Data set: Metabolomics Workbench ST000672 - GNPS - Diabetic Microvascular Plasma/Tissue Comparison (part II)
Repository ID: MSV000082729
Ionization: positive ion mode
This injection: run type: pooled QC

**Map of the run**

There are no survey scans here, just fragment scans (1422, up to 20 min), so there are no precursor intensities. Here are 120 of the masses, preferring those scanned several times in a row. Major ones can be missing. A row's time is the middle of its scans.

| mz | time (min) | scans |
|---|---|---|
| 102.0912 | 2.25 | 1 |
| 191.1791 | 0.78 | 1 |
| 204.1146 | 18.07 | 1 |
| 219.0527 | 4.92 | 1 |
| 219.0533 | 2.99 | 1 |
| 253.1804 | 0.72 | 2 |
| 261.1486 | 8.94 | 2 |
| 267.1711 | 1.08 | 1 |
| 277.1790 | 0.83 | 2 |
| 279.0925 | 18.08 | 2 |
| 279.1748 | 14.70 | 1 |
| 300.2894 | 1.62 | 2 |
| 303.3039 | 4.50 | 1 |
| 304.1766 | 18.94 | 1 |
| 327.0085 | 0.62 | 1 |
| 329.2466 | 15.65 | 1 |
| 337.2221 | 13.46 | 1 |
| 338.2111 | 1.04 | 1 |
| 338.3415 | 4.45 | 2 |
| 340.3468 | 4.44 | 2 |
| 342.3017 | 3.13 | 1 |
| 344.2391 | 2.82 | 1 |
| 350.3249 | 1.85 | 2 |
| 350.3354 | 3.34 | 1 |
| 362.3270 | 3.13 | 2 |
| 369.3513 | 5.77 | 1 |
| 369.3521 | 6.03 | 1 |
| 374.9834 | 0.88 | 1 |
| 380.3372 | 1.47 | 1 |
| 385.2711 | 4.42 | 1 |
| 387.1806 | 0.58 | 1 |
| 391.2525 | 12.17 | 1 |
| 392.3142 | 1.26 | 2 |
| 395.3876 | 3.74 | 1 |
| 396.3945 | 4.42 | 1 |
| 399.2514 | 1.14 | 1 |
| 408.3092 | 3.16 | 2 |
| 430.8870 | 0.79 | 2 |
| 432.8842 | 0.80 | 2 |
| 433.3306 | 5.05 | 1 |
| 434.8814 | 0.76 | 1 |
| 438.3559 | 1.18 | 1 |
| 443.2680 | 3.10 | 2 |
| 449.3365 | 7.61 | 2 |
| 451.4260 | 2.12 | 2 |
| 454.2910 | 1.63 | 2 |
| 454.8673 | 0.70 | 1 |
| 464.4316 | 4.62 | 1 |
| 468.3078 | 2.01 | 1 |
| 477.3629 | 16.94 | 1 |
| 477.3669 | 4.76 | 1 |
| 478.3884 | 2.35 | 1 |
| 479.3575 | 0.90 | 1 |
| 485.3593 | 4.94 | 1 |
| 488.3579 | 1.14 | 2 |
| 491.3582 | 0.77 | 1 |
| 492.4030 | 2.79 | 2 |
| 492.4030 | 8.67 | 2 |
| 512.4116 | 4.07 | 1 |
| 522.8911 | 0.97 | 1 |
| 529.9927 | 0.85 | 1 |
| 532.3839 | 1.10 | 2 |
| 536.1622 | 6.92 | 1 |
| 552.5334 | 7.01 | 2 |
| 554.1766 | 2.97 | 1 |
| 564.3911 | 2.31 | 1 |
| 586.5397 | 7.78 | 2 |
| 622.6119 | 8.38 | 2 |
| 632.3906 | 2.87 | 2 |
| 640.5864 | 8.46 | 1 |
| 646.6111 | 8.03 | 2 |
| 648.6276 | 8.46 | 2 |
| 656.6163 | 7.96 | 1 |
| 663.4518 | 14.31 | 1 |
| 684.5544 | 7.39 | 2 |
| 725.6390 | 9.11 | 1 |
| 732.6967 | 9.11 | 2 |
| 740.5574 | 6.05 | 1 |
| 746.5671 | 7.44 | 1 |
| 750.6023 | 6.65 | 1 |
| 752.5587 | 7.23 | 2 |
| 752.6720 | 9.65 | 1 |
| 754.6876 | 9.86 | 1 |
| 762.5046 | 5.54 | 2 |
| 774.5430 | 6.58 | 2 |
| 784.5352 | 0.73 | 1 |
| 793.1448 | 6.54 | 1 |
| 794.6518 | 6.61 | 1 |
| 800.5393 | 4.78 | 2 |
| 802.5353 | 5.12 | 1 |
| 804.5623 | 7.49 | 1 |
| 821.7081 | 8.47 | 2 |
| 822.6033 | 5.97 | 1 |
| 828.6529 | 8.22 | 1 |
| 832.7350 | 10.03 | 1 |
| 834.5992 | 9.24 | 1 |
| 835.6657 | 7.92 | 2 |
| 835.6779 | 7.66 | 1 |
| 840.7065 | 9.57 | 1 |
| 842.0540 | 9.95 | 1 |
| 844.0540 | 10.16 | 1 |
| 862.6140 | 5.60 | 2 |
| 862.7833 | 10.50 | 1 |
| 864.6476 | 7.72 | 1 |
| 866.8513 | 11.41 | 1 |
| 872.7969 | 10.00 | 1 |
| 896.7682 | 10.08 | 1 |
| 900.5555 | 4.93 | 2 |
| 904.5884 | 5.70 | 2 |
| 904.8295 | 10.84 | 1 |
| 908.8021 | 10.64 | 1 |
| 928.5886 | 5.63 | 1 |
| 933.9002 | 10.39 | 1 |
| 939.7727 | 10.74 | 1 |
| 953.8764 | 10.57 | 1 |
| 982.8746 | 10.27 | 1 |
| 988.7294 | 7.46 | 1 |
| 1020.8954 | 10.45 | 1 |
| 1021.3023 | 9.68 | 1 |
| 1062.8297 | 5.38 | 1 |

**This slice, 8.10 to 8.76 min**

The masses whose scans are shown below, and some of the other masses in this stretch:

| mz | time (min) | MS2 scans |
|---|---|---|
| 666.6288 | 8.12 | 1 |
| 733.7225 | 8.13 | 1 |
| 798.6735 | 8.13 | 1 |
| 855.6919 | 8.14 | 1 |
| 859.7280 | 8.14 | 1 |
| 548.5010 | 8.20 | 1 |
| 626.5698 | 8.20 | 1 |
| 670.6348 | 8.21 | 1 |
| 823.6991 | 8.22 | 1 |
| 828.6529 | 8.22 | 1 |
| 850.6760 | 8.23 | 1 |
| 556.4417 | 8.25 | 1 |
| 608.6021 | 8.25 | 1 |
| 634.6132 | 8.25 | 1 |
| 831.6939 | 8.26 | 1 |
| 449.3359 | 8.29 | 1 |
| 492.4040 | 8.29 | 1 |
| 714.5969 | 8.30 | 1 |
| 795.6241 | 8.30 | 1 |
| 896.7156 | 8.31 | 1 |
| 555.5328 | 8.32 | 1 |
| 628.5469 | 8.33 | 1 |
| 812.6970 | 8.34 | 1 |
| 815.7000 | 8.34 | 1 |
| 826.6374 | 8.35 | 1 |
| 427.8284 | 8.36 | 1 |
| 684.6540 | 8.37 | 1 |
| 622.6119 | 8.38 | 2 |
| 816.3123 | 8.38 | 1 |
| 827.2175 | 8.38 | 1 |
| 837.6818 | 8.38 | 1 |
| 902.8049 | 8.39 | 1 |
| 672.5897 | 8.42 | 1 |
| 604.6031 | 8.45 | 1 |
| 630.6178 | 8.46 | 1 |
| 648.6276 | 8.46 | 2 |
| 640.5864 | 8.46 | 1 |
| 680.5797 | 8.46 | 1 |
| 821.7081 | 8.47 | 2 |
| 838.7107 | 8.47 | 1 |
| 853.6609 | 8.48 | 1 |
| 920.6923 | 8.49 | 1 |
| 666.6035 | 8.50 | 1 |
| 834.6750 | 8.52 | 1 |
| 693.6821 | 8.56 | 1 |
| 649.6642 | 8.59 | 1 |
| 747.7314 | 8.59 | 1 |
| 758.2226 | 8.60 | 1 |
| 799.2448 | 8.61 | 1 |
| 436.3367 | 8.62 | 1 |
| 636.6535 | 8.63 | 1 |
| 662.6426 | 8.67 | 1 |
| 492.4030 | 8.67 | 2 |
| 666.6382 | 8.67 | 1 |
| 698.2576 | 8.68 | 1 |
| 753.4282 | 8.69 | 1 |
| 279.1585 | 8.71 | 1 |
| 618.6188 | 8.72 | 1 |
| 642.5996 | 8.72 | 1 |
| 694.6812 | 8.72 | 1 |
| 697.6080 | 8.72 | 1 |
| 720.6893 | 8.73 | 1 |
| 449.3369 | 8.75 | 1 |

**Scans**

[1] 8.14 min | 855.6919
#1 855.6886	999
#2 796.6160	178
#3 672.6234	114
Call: Probably SM 42:0;O3, C47H97N2O7P, as [M+Na]+.
Peak assignments: m/z 855.6886 C47H97N2NaO7P+ (precursor); m/z 796.6160 C44H88NNaO7P+ (loss of C3H9N)

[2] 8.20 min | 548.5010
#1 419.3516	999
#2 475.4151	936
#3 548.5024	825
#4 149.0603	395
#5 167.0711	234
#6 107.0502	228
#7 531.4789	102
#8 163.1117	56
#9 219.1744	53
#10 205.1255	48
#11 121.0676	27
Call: [M+NH4]+ of C35H62O3; probably Irganox 1076, CCCCCCCCCCCCCCCCCCOC(=O)CCc1cc(C(C)(C)C)c(O)c(C(C)(C)C)c1 or a near isomer. Likely class: Fatty Acyls.
Peak assignments: m/z 548.5024 C35H66NO3+ (precursor); m/z 531.4789 C35H63O3+ (loss of NH3); m/z 475.4151 C31H55O3+ (loss of C4H11N); m/z 419.3516 C27H47O3+ (loss of C8H19N); m/z 219.1744 C15H23O+; m/z 167.0711 C9H11O3+; m/z 163.1117 C11H15O+; m/z 149.0603 C9H9O2+; m/z 107.0502 C7H7O+
Structure candidates for C35H62O3 [M+NH4]+, most likely first: Irganox 1076, CCCCCCCCCCCCCCCCCCOC(=O)CCc1cc(C(C)(C)C)c(O)c(C(C)(C)C)c1: 0.39; octadecyl 3-(2,3-ditert-butyl-4-hydroxyphenyl)propanoate, CCCCCCCCCCCCCCCCCCOC(=O)CCc1ccc(O)c(C(C)(C)C)c1C(C)(C)C: 0.03; not listed: 0.58

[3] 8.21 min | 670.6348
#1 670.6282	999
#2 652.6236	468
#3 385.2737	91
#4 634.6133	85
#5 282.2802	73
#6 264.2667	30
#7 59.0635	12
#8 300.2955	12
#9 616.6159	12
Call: Likely formula C41H83NO5 ([M+H]+, ion C41H84NO5+). Likely class: Sphingolipids.
Peak assignments: m/z 670.6282 C41H84NO5+ (precursor); m/z 652.6236 C41H82NO4+ (loss of H2O); m/z 634.6133 C41H80NO3+ (loss of 2 H2O); m/z 282.2802 C18H36NO+

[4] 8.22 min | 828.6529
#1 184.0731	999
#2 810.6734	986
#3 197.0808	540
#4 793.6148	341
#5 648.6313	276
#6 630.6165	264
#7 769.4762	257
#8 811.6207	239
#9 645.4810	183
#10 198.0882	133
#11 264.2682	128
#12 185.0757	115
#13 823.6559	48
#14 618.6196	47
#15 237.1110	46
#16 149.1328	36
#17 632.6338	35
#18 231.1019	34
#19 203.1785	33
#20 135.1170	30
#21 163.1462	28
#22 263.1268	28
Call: Tentative composition C47H91NO8P+.
Peak assignments: m/z 811.6207 C47H88O8P+ (loss of NH3); m/z 793.6148 C47H86O7P+ (loss of H2O + NH3); m/z 648.6313 C42H82NO3+ (loss of C5H9O5P); m/z 630.6165 C42H80NO2+ (loss of C5H11O6P); m/z 618.6196 C41H80NO2+; m/z 264.2682 C18H34N+; m/z 237.1110 C13H17O4+; m/z 198.0882 C6H17NO4P+; m/z 197.0808 C10H13O4+; m/z 184.0731 C5H15NO4P+

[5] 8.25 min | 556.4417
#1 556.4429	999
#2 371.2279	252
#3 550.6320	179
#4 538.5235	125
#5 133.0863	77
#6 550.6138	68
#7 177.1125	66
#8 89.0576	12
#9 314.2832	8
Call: Likely formula C28H58O9 ([M+NH4]+, ion C28H62NO9+). Likely class: Organooxygen compounds.
Peak assignments: m/z 556.4429 C28H62NO9+ (precursor); m/z 371.2279 C16H35O9+ (loss of C12H27N); m/z 177.1125 C8H17O4+; m/z 133.0863 C6H13O3+
Structure candidates for C28H58O9 [M+NH4]+, most likely first: Octaethylene glycol monododecyl ether, CCCCCCCCCCCCOCCOCCOCCOCCOCCOCCOCCOCCO: 0.50; CCCCCCOCCOCCOCCOCCOCCOCCOCCOCCOCCCCCC: 0.05; not listed: 0.45

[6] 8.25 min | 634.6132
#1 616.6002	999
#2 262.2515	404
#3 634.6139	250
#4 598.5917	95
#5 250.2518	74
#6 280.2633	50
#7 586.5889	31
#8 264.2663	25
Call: Composition C41H80NO3+; not identified further.
Peak assignments: m/z 634.6139 C41H80NO3+ (precursor); m/z 616.6002 C41H78NO2+ (loss of H2O); m/z 598.5917 C41H76NO+ (loss of 2 H2O); m/z 280.2633 C18H34NO+; m/z 262.2515 C18H32N+; m/z 250.2518 C17H32N+

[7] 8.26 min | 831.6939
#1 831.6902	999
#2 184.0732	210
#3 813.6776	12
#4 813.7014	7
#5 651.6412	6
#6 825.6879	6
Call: Likely formula C47H95N2O7P ([M+H]+, ion C47H96N2O7P+).
Peak assignments: m/z 831.6902 C47H96N2O7P+ (precursor); m/z 184.0732 C5H15NO4P+

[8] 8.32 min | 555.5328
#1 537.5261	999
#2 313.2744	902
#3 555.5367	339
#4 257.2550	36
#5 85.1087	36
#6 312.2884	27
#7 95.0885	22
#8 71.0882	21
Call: Composition C35H71O4+; not identified further. Likely class: Glycerolipids.
Peak assignments: m/z 555.5367 C35H71O4+ (precursor); m/z 537.5261 C35H69O3+ (loss of H2O); m/z 313.2744 C19H37O3+

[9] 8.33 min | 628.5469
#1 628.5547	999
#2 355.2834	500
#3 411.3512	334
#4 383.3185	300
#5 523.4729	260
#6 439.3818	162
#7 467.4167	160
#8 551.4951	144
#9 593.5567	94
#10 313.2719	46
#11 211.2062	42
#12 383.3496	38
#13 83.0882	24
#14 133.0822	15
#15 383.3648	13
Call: Composition C37H74NO6+; not identified further. Likely class: Glycerolipids.
Peak assignments: m/z 628.5547 C37H74NO6+ (precursor); m/z 523.4729 C33H63O4+ (loss of C4H11NO2); m/z 383.3185 C23H43O4+; m/z 355.2834 C21H39O4+; m/z 313.2719 C19H37O3+; m/z 211.2062 C14H27O+

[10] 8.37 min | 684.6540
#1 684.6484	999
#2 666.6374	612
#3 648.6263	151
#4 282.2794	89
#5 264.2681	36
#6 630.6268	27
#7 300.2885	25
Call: Tentatively the lipid Cer 42:0;O4 (C42H85NO5, [M+H]+).
Peak assignments: m/z 684.6484 C42H86NO5+ (precursor); m/z 666.6374 C42H84NO4+ (loss of H2O); m/z 648.6263 C42H82NO3+ (loss of 2 H2O); m/z 300.2885 C18H38NO2+; m/z 282.2794 C18H36NO+; m/z 264.2681 C18H34N+

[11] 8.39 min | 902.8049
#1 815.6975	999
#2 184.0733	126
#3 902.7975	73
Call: Tentative composition C52H109N3O6P+. This scan alone may not settle the call.
Peak assignments: m/z 902.7975 C52H109N3O6P+ (precursor); m/z 815.6975 C47H96N2O6P+ (loss of C5H13N); m/z 184.0733 C5H15NO4P+

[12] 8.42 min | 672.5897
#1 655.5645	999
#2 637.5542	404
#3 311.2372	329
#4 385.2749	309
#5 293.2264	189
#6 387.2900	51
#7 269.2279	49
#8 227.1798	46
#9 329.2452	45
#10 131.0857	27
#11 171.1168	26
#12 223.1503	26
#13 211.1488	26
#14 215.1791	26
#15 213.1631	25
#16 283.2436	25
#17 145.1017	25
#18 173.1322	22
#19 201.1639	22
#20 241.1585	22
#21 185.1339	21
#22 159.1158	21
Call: Tentative composition C43H78NO4+.
Peak assignments: m/z 655.5645 C43H75O4+ (loss of NH3); m/z 637.5542 C43H73O3+ (loss of H2O + NH3); m/z 387.2900 C25H39O3+; m/z 311.2372 C22H31O+; m/z 293.2264 C22H29+; m/z 269.2279 C20H29+; m/z 227.1798 C17H23+

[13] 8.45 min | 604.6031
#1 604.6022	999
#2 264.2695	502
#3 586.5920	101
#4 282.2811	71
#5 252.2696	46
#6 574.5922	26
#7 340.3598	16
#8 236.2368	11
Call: Composition C40H78NO2+; not identified further. Likely class: Sphingolipids.
Peak assignments: m/z 604.6022 C40H78NO2+ (precursor); m/z 586.5920 C40H76NO+ (loss of H2O); m/z 574.5922 C39H76NO+ (loss of CH2O); m/z 282.2811 C18H36NO+; m/z 264.2695 C18H34N+; m/z 252.2696 C17H34N+

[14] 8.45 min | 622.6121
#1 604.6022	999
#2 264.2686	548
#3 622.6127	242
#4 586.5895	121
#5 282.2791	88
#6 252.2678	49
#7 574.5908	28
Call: [M+H]+ of Cer 18:1;O2/22:0, C40H79NO3 (rule-based lipid annotation).
Peak assignments: m/z 622.6127 C40H80NO3+ (precursor); m/z 604.6022 C40H78NO2+ (loss of H2O); m/z 586.5895 C40H76NO+ (loss of 2 H2O); m/z 282.2791 C18H36NO+; m/z 264.2686 C18H34N+; m/z 252.2678 C17H34N+

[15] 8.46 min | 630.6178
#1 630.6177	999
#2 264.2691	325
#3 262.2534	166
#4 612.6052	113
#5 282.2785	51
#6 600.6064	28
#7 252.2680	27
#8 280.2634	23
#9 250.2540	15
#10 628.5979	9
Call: Lipid: Cer 42:2;O2 (C42H81NO3, [M+H-H2O]+).
Peak assignments: m/z 630.6177 C42H80NO2+ (precursor); m/z 612.6052 C42H78NO+ (loss of H2O); m/z 600.6064 C41H78NO+ (loss of CH2O); m/z 282.2785 C18H36NO+; m/z 280.2634 C18H34NO+; m/z 264.2691 C18H34N+; m/z 262.2534 C18H32N+; m/z 252.2680 C17H34N+; m/z 250.2540 C17H32N+

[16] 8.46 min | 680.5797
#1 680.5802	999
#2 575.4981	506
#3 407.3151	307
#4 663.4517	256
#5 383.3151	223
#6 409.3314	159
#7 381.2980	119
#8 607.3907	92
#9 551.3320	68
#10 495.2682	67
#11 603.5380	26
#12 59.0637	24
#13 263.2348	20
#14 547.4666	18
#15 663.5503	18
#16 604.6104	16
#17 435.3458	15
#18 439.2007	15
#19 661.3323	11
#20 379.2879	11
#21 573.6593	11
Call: Composition C41H78NO6+; not identified further.

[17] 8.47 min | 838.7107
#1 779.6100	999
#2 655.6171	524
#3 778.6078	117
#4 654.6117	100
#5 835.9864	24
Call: Tentative composition C50H96NO8+. This scan alone may not settle the call.

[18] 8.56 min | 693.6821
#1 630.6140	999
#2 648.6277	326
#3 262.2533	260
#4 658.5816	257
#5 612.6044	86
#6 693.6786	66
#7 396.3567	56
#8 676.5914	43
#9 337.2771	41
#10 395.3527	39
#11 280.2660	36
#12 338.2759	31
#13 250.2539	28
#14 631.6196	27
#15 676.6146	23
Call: Reads as inorganic or metal-containing ion.

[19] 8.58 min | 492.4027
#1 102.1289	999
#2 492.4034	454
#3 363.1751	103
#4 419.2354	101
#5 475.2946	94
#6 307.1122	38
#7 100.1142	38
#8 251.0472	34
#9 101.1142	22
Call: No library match. Ranked ion formulas (unconfirmed): C30H54NO4+ 0.14. Low-mass fragments fit 102.1289 C6H16N+.

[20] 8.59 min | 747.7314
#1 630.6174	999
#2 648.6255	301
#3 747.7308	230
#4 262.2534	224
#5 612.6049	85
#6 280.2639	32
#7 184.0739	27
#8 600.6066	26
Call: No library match. Ranked ion formulas (unconfirmed): C48H95N2O3+ 0.74. If right, neutral C48H94N2O3, [M+H]+. If C48H95N2O3+: fragments: 648.6255 C42H82NO3+, 630.6174 C42H80NO2+, 262.2534 C18H32N+.

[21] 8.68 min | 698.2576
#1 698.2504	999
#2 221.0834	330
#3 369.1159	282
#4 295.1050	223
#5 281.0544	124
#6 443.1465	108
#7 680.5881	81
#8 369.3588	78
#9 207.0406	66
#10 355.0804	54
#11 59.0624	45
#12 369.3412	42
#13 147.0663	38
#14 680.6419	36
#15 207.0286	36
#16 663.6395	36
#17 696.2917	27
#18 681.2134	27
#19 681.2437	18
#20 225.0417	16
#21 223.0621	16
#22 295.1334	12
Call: Reads as siloxane background ion.

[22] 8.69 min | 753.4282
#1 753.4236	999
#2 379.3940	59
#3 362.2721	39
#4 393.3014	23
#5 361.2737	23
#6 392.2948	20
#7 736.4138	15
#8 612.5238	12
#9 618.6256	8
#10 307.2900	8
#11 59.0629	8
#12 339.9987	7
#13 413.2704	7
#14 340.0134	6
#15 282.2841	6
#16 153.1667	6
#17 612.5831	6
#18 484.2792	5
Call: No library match. Ranked ion formulas (unconfirmed): C40H62N2NaO10+ 0.10.

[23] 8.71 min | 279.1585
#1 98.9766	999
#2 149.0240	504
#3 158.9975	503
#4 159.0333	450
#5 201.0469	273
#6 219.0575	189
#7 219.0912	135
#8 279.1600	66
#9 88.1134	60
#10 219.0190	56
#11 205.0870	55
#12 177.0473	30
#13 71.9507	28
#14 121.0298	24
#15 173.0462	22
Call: Probably not a sample metabolite as such: calcium adduct ion, CaC10H27N2O4+.

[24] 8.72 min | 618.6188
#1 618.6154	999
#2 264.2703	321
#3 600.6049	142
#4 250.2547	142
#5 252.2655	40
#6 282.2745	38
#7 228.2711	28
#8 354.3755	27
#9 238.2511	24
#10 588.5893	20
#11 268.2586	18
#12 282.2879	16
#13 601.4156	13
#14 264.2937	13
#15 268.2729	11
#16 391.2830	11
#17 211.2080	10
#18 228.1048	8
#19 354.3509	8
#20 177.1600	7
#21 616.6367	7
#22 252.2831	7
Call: Fragments are those of a ceramide. Mass fits Cer 41:1;O2, C41H81NO3, as [M+H-H2O]+.
Peak assignments: m/z 618.6154 C41H80NO2+ (precursor); m/z 600.6049 C41H78NO+ (loss of H2O); m/z 354.3755 C23H48NO+; m/z 264.2703 C18H34N+; m/z 250.2547 C17H32N+

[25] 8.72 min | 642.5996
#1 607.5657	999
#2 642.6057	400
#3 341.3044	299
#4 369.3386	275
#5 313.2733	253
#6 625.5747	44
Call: [M+NH4]+ of DG 36:0, C39H76O5 (rule-based lipid annotation).
Peak assignments: m/z 642.6057 C39H80NO5+ (precursor); m/z 625.5747 C39H77O5+ (loss of NH3); m/z 607.5657 C39H75O4+ (loss of H2O + NH3); m/z 369.3386 C23H45O3+; m/z 341.3044 C21H41O3+; m/z 313.2733 C19H37O3+

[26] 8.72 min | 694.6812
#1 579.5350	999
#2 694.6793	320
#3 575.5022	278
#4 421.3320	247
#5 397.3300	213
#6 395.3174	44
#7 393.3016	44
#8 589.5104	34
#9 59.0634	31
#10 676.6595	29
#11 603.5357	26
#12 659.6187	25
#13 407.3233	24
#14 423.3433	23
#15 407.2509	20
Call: Reads as inorganic or metal-containing ion. This scan alone may not settle the call.

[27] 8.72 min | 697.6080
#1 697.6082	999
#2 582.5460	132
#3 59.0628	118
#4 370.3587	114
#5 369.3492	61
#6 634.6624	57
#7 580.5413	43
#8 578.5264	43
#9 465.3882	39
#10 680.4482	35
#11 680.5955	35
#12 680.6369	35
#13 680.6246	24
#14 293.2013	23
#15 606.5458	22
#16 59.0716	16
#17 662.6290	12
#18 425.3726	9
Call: Tentative composition C41H81N2O6+. This ion alone may not settle the call.
Peak assignments: m/z 697.6082 C41H81N2O6+ (precursor); m/z 606.5458 C38H72NO4+ (loss of C3H9NO2); m/z 582.5460 C36H72NO4+ (loss of C5H9NO2); m/z 465.3882 C24H53N2O6+; m/z 425.3726 C25H49N2O3+; m/z 370.3587 C27H46+•; m/z 369.3492 C22H45N2O2+; m/z 293.2013 C20H25N2+

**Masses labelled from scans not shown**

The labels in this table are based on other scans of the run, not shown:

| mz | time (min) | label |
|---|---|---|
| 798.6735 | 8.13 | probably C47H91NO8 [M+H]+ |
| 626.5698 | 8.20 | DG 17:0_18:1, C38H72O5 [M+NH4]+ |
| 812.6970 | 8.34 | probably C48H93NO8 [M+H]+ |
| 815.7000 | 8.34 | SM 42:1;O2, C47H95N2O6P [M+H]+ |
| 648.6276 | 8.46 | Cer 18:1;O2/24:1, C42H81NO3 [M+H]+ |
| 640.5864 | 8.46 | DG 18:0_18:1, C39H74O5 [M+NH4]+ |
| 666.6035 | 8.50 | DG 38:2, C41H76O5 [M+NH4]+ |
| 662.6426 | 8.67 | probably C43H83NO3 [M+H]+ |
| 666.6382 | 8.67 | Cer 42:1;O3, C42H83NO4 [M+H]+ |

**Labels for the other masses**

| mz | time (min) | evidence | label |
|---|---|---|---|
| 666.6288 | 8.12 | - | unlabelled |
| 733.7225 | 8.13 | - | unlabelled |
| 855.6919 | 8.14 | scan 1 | likely SM 42:0;O3, C47H97N2O7P [M+Na]+ |
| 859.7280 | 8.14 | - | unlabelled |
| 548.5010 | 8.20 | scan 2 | likely Irganox 1076 or an isomer, C35H62O3 [M+NH4]+, usually a lab contaminant |
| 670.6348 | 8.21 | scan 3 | probably C41H83NO5 [M+H]+ |
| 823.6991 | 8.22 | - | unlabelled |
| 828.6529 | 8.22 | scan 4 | tentatively C47H91NO8P+ |
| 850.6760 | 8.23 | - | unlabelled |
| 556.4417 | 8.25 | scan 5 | probably C28H58O9 [M+NH4]+ |
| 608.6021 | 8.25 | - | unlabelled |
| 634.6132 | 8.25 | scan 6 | C41H80NO3+ |
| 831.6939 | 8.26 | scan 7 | probably C47H95N2O7P [M+H]+ |
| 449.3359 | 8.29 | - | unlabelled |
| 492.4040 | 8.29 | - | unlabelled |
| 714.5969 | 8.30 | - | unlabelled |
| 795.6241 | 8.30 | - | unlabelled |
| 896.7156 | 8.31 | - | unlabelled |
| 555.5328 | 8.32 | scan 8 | C35H71O4+ |
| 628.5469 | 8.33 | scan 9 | C37H74NO6+ |
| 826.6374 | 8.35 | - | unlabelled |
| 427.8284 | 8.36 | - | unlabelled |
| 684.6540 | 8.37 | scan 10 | tentatively Cer 42:0;O4, C42H85NO5 [M+H]+ |
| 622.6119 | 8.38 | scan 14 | Cer 18:1;O2/22:0, C40H79NO3 [M+H]+ |
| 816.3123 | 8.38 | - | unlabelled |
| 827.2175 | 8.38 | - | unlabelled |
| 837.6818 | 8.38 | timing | probably [M+Na]+ of the molecule that gives 815.7000 (SM 42:1;O2) |
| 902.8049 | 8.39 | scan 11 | tentatively C52H109N3O6P+ |
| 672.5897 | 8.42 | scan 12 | tentatively C43H78NO4+ |
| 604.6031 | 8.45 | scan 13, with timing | probably [M+H-H2O]+ of the molecule that gives 622.6119 (Cer 18:1;O2/22:0) |
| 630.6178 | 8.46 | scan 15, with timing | probably [M+H-H2O]+ of the molecule that gives 648.6276 (Cer 18:1;O2/24:1) |
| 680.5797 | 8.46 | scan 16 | probably C41H78NO6+ |
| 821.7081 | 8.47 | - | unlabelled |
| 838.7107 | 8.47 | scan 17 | tentatively C50H96NO8+ |
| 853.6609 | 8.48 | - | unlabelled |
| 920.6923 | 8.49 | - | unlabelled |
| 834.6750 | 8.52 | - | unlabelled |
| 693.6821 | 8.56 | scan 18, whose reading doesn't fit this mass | unlabelled |
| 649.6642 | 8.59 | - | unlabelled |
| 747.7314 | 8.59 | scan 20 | unlabelled |
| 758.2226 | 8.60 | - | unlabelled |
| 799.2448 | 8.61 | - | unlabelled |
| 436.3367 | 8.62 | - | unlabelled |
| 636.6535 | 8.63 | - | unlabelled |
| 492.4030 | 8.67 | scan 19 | unlabelled |
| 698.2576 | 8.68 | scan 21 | probably a siloxane background ion |
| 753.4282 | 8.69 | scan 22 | unlabelled |
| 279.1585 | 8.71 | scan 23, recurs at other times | probably a calcium adduct ion (perhaps background, or a peak's tail) |
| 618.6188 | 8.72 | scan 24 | Cer 41:1;O2, C41H81NO3 [M+H-H2O]+ |
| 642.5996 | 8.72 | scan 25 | DG 36:0, C39H76O5 [M+NH4]+ |
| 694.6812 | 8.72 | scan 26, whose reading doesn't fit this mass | unlabelled |
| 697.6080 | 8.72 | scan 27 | tentatively C41H81N2O6+ |
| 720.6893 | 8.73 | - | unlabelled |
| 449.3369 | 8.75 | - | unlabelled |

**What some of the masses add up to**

- At 8.34 min, 2 masses probably come from one molecule, SM 42:1;O2 (C47H95N2O6P): 815.7000 [M+H]+ and 837.6818 [M+Na]+.
- At 8.38 min, 2 masses probably come from one molecule, Cer 18:1;O2/22:0 (C40H79NO3): 622.6119 [M+H]+ and 604.6031 [M+H-H2O]+.
- At 8.46 min, 2 masses probably come from one molecule, Cer 18:1;O2/24:1 (C42H81NO3): 648.6276 [M+H]+ and 630.6178 [M+H-H2O]+.